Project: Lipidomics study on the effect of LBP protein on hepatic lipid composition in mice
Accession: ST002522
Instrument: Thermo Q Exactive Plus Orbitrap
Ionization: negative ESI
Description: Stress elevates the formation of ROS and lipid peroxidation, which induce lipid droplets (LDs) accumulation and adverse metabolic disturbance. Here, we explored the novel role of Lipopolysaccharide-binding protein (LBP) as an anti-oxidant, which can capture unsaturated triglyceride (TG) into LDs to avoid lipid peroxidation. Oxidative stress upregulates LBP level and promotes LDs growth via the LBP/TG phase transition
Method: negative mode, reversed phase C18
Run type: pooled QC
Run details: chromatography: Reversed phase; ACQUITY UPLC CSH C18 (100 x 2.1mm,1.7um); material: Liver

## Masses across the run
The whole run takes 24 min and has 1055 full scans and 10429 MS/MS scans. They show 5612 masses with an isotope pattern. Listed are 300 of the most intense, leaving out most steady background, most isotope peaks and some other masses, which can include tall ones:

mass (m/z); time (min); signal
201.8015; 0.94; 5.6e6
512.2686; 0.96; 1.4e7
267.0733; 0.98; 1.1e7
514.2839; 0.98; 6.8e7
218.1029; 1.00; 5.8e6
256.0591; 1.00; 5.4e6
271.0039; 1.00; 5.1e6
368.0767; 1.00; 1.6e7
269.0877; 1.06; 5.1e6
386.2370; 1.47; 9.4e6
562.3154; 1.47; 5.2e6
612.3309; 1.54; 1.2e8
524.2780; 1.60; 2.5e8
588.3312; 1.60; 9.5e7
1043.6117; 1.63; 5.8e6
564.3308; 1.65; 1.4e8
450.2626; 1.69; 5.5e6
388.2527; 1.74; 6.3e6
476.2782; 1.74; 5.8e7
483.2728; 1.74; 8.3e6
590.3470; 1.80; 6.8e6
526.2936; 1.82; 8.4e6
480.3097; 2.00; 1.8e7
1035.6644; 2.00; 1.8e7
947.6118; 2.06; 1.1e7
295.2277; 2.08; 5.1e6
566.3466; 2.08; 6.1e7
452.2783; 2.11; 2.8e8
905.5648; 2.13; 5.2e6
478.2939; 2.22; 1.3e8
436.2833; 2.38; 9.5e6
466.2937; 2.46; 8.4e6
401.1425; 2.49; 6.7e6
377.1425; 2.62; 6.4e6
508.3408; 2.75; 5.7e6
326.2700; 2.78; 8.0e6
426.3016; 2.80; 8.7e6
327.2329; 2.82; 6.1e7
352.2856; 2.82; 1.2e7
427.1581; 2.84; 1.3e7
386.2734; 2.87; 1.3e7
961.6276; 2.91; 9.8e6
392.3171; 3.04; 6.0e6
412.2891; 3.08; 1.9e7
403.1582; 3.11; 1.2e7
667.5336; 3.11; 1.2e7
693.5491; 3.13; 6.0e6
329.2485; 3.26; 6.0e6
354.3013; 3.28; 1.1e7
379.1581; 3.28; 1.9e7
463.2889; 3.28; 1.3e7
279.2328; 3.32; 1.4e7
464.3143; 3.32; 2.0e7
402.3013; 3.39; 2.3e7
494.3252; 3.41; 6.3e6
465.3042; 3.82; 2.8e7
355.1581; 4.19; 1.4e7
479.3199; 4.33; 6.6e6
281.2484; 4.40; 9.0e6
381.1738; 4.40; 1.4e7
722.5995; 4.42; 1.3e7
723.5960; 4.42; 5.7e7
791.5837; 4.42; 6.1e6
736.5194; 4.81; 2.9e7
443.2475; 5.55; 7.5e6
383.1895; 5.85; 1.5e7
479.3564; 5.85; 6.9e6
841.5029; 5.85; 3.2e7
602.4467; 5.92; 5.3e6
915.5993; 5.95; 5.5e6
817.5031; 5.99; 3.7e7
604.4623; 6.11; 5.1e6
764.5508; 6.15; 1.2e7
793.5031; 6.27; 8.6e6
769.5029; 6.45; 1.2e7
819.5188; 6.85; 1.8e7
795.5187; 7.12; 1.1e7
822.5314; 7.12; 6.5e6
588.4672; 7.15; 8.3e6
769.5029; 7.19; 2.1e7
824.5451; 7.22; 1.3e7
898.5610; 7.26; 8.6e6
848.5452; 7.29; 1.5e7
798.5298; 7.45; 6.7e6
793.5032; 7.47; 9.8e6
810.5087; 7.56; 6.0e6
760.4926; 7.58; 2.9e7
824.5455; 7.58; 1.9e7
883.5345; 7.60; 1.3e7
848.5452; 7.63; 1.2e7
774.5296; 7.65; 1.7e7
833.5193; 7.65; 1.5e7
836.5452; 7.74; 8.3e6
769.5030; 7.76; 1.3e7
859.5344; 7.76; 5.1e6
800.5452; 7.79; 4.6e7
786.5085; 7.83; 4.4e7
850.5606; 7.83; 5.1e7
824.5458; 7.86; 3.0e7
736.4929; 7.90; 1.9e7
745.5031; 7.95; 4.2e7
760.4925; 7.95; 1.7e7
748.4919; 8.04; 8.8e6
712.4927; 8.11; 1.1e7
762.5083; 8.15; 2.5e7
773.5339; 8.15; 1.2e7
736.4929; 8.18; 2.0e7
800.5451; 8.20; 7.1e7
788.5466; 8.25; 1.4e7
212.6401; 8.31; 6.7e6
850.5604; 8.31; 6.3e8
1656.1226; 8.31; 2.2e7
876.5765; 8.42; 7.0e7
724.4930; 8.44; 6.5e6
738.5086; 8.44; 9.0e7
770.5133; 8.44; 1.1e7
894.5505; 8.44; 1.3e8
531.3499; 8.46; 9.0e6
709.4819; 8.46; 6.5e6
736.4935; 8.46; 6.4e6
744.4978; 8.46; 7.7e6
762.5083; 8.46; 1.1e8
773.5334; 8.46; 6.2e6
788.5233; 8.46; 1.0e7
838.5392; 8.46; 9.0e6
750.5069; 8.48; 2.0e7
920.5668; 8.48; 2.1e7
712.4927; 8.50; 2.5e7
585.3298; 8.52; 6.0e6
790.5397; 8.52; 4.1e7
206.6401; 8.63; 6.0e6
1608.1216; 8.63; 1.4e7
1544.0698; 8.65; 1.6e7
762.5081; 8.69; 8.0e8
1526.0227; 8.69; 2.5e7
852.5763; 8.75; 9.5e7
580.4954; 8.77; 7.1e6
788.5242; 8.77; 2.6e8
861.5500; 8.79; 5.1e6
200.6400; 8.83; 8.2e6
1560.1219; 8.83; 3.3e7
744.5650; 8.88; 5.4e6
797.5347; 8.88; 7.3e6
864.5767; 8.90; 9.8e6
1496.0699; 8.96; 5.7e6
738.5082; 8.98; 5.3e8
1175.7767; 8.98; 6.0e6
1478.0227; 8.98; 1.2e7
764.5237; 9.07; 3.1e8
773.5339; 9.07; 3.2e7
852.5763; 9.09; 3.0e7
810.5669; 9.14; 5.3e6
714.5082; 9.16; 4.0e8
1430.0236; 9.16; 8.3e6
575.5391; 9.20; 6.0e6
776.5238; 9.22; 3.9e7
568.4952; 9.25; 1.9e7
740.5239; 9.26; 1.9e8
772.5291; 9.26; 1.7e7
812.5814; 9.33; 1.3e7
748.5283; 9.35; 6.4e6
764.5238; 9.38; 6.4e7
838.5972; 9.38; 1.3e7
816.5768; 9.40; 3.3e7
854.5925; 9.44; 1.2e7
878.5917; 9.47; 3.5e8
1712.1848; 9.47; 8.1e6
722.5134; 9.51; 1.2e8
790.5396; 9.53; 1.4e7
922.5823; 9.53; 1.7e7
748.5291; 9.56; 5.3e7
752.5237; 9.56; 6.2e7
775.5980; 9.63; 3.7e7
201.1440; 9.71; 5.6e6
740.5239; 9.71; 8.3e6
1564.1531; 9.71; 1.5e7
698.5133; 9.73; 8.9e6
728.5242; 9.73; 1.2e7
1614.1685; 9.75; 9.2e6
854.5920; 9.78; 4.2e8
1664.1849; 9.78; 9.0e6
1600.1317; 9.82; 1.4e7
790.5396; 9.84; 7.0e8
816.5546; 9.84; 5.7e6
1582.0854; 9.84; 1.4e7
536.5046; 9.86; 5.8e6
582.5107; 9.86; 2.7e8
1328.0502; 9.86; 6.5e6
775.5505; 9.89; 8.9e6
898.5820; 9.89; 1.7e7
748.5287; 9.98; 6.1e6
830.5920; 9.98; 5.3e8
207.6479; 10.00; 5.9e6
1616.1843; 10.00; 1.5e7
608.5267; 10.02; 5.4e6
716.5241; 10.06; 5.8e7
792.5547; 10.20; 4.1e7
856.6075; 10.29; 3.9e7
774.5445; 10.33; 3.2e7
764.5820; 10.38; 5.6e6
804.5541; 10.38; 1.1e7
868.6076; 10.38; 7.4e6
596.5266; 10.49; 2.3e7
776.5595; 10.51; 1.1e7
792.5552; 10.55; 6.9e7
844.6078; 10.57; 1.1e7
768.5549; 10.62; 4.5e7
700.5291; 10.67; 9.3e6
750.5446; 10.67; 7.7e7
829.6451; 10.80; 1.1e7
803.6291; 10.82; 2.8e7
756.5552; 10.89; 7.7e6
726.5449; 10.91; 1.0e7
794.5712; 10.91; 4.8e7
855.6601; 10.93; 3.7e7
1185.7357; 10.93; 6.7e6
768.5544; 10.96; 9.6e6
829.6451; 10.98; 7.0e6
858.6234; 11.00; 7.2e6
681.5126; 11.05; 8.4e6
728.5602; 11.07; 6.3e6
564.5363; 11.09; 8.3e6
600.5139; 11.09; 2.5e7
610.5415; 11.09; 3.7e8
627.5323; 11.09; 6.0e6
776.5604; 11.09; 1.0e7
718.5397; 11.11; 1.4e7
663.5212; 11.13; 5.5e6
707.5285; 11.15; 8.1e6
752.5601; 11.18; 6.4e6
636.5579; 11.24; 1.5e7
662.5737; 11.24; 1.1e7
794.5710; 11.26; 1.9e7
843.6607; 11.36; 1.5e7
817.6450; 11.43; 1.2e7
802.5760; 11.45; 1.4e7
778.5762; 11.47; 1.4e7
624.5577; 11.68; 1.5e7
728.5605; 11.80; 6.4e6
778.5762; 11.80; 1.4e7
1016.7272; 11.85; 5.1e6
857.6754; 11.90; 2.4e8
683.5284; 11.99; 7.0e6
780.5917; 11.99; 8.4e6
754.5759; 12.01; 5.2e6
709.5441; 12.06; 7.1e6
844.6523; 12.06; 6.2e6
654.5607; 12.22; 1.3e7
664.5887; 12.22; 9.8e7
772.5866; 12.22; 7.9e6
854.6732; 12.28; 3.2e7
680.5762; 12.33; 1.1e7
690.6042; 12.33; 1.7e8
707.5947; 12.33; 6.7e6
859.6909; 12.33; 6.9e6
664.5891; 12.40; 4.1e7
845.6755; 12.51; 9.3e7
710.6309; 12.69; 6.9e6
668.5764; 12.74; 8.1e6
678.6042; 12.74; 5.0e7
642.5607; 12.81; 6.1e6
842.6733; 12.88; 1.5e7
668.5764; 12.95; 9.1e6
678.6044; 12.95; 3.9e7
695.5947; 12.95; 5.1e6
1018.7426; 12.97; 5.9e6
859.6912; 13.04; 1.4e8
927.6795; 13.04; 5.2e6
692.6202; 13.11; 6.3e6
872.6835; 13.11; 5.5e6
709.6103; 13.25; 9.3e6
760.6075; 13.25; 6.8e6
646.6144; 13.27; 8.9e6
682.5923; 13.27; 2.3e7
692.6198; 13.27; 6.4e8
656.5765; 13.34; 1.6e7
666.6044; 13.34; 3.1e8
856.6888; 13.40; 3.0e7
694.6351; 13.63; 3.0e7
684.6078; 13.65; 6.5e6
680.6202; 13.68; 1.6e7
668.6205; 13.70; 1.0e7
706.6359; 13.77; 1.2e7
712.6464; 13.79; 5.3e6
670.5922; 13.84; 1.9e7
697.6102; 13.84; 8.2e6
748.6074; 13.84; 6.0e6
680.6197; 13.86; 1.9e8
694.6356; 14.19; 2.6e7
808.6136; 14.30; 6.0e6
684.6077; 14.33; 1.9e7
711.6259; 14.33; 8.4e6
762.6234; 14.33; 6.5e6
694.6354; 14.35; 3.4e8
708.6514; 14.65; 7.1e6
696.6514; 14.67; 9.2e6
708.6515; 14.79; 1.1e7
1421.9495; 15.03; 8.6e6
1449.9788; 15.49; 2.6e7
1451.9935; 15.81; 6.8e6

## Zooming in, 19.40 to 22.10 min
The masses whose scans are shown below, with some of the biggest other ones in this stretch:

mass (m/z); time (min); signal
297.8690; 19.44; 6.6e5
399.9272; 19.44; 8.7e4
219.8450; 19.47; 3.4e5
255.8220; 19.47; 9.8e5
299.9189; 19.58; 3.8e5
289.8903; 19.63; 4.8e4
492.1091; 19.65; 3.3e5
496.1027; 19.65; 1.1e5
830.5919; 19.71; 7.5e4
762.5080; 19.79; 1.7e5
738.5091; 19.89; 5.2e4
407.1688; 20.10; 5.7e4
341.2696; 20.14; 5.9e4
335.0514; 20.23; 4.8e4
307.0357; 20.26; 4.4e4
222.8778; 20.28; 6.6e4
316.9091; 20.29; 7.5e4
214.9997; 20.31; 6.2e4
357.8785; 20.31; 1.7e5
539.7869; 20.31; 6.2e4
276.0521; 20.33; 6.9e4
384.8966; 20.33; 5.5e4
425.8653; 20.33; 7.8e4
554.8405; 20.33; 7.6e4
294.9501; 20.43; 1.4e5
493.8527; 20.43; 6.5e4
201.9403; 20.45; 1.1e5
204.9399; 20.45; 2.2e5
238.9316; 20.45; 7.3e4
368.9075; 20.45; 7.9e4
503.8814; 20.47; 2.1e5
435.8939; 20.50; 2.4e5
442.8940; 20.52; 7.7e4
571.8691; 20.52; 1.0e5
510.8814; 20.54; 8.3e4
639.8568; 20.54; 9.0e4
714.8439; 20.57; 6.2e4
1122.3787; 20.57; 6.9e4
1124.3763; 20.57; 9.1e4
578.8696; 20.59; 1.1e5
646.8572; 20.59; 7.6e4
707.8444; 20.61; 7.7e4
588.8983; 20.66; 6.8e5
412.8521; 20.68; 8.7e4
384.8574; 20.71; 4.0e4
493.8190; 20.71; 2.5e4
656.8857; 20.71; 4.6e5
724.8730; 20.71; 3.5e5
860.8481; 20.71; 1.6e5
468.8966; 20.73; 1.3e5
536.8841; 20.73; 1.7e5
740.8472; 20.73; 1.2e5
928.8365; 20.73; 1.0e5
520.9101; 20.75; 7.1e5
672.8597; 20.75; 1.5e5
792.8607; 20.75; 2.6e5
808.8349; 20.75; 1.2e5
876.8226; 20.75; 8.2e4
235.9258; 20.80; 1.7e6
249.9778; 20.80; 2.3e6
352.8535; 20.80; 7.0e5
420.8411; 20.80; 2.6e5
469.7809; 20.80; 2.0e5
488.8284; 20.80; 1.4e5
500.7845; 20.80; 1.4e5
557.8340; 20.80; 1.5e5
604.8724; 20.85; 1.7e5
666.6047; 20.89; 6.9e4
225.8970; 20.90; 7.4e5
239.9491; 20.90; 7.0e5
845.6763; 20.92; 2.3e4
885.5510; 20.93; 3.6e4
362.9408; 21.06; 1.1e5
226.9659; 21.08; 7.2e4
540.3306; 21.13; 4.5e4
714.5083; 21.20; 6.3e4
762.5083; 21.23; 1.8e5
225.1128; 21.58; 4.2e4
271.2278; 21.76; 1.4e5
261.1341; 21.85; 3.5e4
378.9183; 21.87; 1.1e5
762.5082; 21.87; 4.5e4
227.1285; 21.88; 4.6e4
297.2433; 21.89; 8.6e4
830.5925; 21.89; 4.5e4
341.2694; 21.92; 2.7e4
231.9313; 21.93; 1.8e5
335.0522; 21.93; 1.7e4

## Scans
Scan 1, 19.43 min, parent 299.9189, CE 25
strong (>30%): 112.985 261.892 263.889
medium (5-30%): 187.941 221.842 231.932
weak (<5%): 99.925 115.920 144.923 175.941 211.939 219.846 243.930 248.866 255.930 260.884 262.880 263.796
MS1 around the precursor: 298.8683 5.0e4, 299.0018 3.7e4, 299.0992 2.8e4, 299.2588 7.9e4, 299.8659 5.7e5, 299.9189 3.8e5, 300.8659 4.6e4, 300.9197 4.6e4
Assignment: Reads as inorganic or metal-containing ion. Estimated probability 0.80. The spectrum may be mixed.

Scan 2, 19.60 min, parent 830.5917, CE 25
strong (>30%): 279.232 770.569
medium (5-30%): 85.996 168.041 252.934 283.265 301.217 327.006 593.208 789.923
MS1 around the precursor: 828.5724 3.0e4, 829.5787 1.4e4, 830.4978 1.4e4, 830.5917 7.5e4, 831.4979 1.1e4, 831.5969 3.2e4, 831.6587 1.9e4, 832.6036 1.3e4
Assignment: Lipid: PC 18:0_18:2 (C44H84NO8P, [M+HCOO]-).
Assigned peaks: 279.232: C18H31O2- | 301.217: C20H29O2- | 770.569: C43H81NO8P- loss of C2H4O2

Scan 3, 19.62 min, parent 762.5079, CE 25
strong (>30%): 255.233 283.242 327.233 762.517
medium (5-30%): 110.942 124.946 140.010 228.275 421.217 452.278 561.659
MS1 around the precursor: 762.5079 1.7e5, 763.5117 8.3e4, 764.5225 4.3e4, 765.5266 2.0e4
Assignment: Lipid: PE 16:0_22:6 (C43H74NO8P, [M-H]-).
Assigned peaks: 255.233: C16H31O2- | 283.242: C21H31- | 327.233: C22H31O2- | 452.278: C21H43NO7P-

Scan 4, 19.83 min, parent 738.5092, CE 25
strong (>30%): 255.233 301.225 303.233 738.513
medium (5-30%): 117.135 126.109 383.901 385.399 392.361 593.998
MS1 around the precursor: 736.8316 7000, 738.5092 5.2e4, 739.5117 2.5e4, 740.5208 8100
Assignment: Ion C41H73NO8P-, likely [M-H]- of C41H74NO8P; structure open. Estimated probability 0.95. Class: Glycerophospholipids.
Assigned peaks: 255.233: C16H31O2- | 303.233: C20H31O2- | 738.513: precursor

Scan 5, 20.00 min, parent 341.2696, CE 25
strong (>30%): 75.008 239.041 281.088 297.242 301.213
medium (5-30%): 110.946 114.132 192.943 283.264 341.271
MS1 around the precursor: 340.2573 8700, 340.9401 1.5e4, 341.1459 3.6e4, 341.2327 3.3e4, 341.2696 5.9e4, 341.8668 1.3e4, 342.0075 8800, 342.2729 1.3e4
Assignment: Tentative composition C20H37O4-. This ion alone may not settle the call. The spectrum may be mixed.

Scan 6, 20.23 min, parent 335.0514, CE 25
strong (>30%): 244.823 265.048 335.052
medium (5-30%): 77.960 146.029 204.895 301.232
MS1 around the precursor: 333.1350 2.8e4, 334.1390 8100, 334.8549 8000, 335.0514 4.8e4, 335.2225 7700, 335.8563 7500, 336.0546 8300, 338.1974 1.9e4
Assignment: Best structure, with high confidence: Bisphenol AF, Oc1ccc(C(c2ccc(O)cc2)(C(F)(F)F)C(F)(F)F)cc1 (C15H10F6O2, [M-H]-). Estimated probability 0.92. Class: Benzene and substituted derivatives.
Assigned peaks: 265.048: C14H8F3O2- loss of CHF3 | 335.052: precursor
Chance of each structure for C15H10F6O2 [M-H]-: Bisphenol AF, Oc1ccc(C(c2ccc(O)cc2)(C(F)(F)F)C(F)(F)F)cc1: 92% | none of these: 8%

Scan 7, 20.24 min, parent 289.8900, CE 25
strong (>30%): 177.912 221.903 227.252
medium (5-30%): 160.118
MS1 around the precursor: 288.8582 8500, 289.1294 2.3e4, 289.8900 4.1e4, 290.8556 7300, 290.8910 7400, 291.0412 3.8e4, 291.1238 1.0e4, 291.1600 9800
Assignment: Reads as inorganic or metal-containing ion. Estimated probability 0.65.

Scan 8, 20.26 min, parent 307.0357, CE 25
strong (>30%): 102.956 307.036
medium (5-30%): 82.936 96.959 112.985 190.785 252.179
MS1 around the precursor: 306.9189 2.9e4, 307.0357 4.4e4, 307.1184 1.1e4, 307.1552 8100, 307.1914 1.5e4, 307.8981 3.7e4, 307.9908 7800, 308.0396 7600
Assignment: Reads as inorganic or metal-containing ion. Estimated probability 0.65. The spectrum may be mixed.

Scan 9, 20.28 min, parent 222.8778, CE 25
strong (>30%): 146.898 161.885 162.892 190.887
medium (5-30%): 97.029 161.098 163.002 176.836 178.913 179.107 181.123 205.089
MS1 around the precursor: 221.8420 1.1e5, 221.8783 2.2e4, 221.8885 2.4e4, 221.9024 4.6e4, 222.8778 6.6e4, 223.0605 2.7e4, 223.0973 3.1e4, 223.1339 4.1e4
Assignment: Reads as inorganic or metal-containing ion. Estimated probability 0.80. The spectrum may be mixed.

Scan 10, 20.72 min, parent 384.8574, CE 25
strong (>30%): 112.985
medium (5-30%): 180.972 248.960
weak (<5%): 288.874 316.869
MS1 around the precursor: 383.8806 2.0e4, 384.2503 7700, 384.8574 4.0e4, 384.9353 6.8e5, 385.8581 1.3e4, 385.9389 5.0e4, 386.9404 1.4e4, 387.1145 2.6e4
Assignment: Reads as inorganic or metal-containing ion. Estimated probability 0.65. The spectrum may be mixed.

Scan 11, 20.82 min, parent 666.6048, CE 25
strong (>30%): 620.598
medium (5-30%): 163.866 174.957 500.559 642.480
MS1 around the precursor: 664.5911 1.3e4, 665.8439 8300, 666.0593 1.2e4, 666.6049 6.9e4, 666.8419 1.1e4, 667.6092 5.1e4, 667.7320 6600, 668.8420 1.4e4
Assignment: The ion is C41H80NO5-. Estimated probability 0.94. Class: Sphingolipids.
Assigned peaks: 620.598: C40H78NO3- loss of CH2O2

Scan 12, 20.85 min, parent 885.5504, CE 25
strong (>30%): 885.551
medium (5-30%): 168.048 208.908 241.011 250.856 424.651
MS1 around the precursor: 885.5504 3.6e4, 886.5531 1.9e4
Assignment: Tentative composition C47H82O13P-.

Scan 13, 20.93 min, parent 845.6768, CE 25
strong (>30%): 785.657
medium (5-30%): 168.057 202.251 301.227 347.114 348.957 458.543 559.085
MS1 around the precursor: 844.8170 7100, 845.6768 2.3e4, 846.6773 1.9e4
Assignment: Tentative composition C47H94N2O8P-. A better scan would help confirm this.

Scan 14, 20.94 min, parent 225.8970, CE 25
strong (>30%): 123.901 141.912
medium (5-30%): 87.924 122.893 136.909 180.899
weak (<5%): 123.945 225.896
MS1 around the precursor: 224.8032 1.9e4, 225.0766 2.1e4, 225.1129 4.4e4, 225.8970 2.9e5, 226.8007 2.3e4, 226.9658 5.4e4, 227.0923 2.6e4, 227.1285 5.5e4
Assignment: Reads as inorganic or metal-containing ion. Estimated probability 0.80.

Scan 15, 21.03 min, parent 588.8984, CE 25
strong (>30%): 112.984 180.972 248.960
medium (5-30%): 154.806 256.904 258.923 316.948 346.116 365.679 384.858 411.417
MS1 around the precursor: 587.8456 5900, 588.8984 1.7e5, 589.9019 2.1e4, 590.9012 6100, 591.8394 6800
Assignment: Reads as inorganic or metal-containing ion. Estimated probability 0.80.

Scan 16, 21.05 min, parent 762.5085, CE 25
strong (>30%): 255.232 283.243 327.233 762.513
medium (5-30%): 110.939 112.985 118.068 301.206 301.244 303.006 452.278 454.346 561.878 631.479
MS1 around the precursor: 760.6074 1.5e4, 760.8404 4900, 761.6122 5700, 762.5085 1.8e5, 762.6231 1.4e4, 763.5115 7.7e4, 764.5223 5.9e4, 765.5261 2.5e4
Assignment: No formula scored well. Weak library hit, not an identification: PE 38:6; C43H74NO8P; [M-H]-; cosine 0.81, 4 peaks.

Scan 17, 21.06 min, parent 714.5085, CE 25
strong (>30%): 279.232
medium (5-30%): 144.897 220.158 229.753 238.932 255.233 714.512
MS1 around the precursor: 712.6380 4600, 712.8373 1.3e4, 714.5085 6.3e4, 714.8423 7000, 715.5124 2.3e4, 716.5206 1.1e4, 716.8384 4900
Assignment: Ion C39H73NO8P-, likely [M-H]- of C39H74NO8P; structure open. Estimated probability 0.96. Class: Glycerophospholipids.
Assigned peaks: 255.233: C16H31O2- | 279.232: C18H31O2- | 714.512: precursor

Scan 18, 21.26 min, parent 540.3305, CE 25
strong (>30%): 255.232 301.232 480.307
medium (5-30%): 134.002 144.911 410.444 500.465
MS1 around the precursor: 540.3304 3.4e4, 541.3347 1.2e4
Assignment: Level 3: LPC 16:0 | C24H50NO7P | [M+HCOO]-.
Assigned peaks: 134.002: C3H5NO3P- | 255.232: C16H31O2-

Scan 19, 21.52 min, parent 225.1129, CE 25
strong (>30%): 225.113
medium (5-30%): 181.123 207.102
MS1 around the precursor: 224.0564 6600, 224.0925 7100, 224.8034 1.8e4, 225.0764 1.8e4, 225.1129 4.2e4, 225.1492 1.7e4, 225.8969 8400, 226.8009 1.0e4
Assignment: Ion C12H17O4-, likely [M-H]- of C12H18O4; structure open. Estimated probability 0.99.
Assigned peaks: 181.123: C11H17O2- loss of CO2 | 207.102: C12H15O3- loss of H2O | 225.113: precursor

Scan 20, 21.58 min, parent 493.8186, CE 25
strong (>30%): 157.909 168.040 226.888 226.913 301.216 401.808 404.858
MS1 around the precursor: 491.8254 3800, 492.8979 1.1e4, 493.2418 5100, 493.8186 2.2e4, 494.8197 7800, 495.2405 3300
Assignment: Reads as inorganic or metal-containing ion. Estimated probability 0.65.

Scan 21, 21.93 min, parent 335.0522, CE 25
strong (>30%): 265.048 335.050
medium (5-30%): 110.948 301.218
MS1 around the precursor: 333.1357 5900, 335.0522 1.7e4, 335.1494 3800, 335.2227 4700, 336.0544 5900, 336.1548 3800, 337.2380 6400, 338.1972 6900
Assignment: [M-H]- of C15H10F6O2: Bisphenol AF, Oc1ccc(C(c2ccc(O)cc2)(C(F)(F)F)C(F)(F)F)cc1, or an isomer much like it. Estimated probability 0.90.
Assigned peaks: 265.048: C14H8F3O2- loss of CHF3 | 335.050: precursor
Chance of each structure for C15H10F6O2 [M-H]-: Bisphenol AF, Oc1ccc(C(c2ccc(O)cc2)(C(F)(F)F)C(F)(F)F)cc1: 43% | none of these: 57%

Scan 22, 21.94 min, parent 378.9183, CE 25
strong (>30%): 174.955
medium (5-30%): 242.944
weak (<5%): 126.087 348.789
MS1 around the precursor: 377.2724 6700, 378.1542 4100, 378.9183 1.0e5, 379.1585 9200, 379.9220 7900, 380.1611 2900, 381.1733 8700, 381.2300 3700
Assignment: Reads as inorganic or metal-containing ion. Estimated probability 0.65.

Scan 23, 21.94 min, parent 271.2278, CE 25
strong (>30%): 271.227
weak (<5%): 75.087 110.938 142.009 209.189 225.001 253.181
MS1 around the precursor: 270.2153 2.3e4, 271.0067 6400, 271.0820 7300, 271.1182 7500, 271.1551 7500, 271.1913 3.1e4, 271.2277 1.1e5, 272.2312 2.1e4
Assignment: The ion is C16H31O3-. A better scan would help confirm this.

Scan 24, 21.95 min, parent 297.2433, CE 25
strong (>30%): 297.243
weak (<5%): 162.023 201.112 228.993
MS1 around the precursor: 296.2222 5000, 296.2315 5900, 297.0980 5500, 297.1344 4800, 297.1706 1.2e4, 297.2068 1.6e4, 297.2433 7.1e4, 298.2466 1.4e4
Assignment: Tentative composition C18H33O3-. A better scan would help confirm this.

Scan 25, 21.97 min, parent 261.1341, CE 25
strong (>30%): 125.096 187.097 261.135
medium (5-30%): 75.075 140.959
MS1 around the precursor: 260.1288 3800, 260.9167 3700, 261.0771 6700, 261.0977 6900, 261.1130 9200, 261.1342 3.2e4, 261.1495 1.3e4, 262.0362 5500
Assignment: Tentative composition C12H21O6-. Estimated probability 0.78. The spectrum may be mixed.
Assigned peaks: 187.097: C9H15O4- loss of C3H6O2 | 261.135: precursor

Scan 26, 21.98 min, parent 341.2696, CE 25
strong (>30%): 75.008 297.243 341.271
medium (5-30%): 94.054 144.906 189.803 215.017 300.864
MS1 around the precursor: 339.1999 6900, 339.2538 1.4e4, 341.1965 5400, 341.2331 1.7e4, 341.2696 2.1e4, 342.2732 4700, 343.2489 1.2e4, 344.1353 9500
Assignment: Tentative composition C20H37O4-. The spectrum may be mixed.

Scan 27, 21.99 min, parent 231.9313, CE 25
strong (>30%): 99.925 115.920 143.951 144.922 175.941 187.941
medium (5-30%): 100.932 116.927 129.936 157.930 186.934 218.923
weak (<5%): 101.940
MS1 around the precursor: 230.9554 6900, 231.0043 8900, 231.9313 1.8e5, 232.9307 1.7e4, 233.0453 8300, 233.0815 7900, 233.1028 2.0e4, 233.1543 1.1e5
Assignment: Reads as inorganic or metal-containing ion. Estimated probability 0.80.

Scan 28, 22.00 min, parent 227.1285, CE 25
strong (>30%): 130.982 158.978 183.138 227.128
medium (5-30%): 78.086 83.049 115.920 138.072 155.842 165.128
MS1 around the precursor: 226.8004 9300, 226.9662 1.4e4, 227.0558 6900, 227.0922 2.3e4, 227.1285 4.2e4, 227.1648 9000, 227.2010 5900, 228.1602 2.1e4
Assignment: The ion is C12H19O4-. The spectrum may be mixed.

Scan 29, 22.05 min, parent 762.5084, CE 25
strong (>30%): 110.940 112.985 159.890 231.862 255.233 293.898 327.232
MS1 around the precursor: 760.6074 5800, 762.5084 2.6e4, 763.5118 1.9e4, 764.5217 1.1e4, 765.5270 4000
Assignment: Likely the lipid PE 38:6 (C43H74NO8P, [M-H]-). A better scan would help confirm this. Estimated probability 0.75.
Assigned peaks: 255.233: C16H31O2- | 327.232: C22H31O2-

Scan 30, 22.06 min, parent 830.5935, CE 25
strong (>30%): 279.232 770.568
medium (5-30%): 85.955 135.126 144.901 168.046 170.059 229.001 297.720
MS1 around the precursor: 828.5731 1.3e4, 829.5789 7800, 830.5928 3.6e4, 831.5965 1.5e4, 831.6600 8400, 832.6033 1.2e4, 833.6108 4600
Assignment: Tentatively the lipid PC 36:2 (C44H84NO8P, [M+HCOO]-). Estimated probability 0.59.
Assigned peaks: 168.046: C11H6NO- | 170.059: C4H13NO4P- | 279.232: C18H31O2-

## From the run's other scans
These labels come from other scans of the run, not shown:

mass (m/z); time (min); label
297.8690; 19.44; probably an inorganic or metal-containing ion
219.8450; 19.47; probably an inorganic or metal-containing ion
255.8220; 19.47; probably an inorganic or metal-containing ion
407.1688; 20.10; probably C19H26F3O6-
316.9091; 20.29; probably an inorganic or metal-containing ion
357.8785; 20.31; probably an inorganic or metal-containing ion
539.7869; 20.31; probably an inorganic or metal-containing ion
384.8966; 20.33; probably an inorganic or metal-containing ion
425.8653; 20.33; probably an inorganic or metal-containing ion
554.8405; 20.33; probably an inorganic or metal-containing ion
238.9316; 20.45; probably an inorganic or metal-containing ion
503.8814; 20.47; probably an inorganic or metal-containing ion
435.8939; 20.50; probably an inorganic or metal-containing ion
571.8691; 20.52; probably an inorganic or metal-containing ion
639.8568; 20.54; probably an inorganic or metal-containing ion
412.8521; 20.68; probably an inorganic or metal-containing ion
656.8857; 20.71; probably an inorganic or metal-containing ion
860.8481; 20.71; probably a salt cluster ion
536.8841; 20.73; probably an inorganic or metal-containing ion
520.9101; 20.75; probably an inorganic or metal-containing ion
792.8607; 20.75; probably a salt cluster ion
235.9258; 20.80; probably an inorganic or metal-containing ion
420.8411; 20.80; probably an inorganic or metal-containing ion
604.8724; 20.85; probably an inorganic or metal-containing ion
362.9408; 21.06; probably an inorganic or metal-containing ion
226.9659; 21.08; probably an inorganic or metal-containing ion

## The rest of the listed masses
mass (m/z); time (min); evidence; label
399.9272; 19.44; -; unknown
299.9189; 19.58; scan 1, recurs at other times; probably an inorganic or metal-containing ion (perhaps background, or a peak's tail)
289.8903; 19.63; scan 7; probably an inorganic or metal-containing ion
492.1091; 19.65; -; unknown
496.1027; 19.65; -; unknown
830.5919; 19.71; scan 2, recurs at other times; PC 18:0_18:2, C44H84NO8P [M+HCOO]- (perhaps background, or a peak's tail)
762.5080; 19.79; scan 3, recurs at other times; PE 16:0_22:6, C43H74NO8P [M-H]- (perhaps background, or a peak's tail)
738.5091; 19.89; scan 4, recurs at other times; probably C41H74NO8P [M-H]- (perhaps background, or a peak's tail)
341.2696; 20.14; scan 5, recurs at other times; tentatively C20H37O4- (the spectrum may be mixed) (perhaps background, or a peak's tail)
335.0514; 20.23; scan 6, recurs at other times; Bisphenol AF, C15H10F6O2 [M-H]-, usually a lab contaminant (perhaps background, or a peak's tail)
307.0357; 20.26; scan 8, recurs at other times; probably an inorganic or metal-containing ion (perhaps background, or a peak's tail)
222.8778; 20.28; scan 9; probably an inorganic or metal-containing ion
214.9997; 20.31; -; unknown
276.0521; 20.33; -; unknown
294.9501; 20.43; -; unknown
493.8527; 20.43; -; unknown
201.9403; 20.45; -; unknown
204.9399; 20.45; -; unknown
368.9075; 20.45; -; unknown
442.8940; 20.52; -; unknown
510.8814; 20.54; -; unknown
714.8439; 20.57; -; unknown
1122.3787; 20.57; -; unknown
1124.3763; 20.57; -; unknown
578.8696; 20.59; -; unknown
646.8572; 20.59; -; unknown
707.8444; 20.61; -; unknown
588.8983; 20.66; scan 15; probably an inorganic or metal-containing ion
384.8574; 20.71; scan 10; probably an inorganic or metal-containing ion
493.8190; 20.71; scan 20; probably an inorganic or metal-containing ion
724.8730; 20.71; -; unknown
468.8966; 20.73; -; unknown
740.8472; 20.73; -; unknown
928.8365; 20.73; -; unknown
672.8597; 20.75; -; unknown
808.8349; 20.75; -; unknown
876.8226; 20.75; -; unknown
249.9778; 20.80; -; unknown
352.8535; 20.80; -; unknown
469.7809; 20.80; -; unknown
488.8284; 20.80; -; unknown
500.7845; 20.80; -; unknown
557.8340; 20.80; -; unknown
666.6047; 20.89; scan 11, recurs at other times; C41H80NO5- (perhaps background, or a peak's tail)
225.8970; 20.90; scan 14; probably an inorganic or metal-containing ion
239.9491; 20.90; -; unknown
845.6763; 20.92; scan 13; tentatively C47H94N2O8P-
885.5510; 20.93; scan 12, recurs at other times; tentatively C47H82O13P- (perhaps background, or a peak's tail)
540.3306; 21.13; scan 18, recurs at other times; LPC 16:0, C24H50NO7P [M+HCOO]- (perhaps background, or a peak's tail)
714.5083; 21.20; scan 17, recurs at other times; probably C39H74NO8P [M-H]- (perhaps background, or a peak's tail)
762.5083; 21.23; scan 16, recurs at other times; unknown (perhaps background, or a peak's tail)
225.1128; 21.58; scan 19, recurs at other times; probably C12H18O4 [M-H]- (perhaps background, or a peak's tail)
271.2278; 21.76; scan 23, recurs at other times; probably C16H31O3- (perhaps background, or a peak's tail)
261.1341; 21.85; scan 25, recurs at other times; tentatively C12H21O6- (the spectrum may be mixed) (perhaps background, or a peak's tail)
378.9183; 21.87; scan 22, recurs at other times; probably an inorganic or metal-containing ion (perhaps background, or a peak's tail)
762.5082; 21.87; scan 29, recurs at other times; likely PE 38:6, C43H74NO8P [M-H]- (perhaps background, or a peak's tail)
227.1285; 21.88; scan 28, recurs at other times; probably C12H19O4- (the spectrum may be mixed) (perhaps background, or a peak's tail)
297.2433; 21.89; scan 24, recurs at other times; tentatively C18H33O3- (perhaps background, or a peak's tail)
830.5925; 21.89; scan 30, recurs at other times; tentatively PC 36:2, C44H84NO8P [M+HCOO]- (perhaps background, or a peak's tail)
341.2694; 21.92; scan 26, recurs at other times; tentatively C20H37O4- (the spectrum may be mixed) (perhaps background, or a peak's tail)
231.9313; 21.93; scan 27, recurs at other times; probably an inorganic or metal-containing ion (perhaps background, or a peak's tail)
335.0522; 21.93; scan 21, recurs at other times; Bisphenol AF or an isomer, C15H10F6O2 [M-H]-, usually a lab contaminant (perhaps background, or a peak's tail)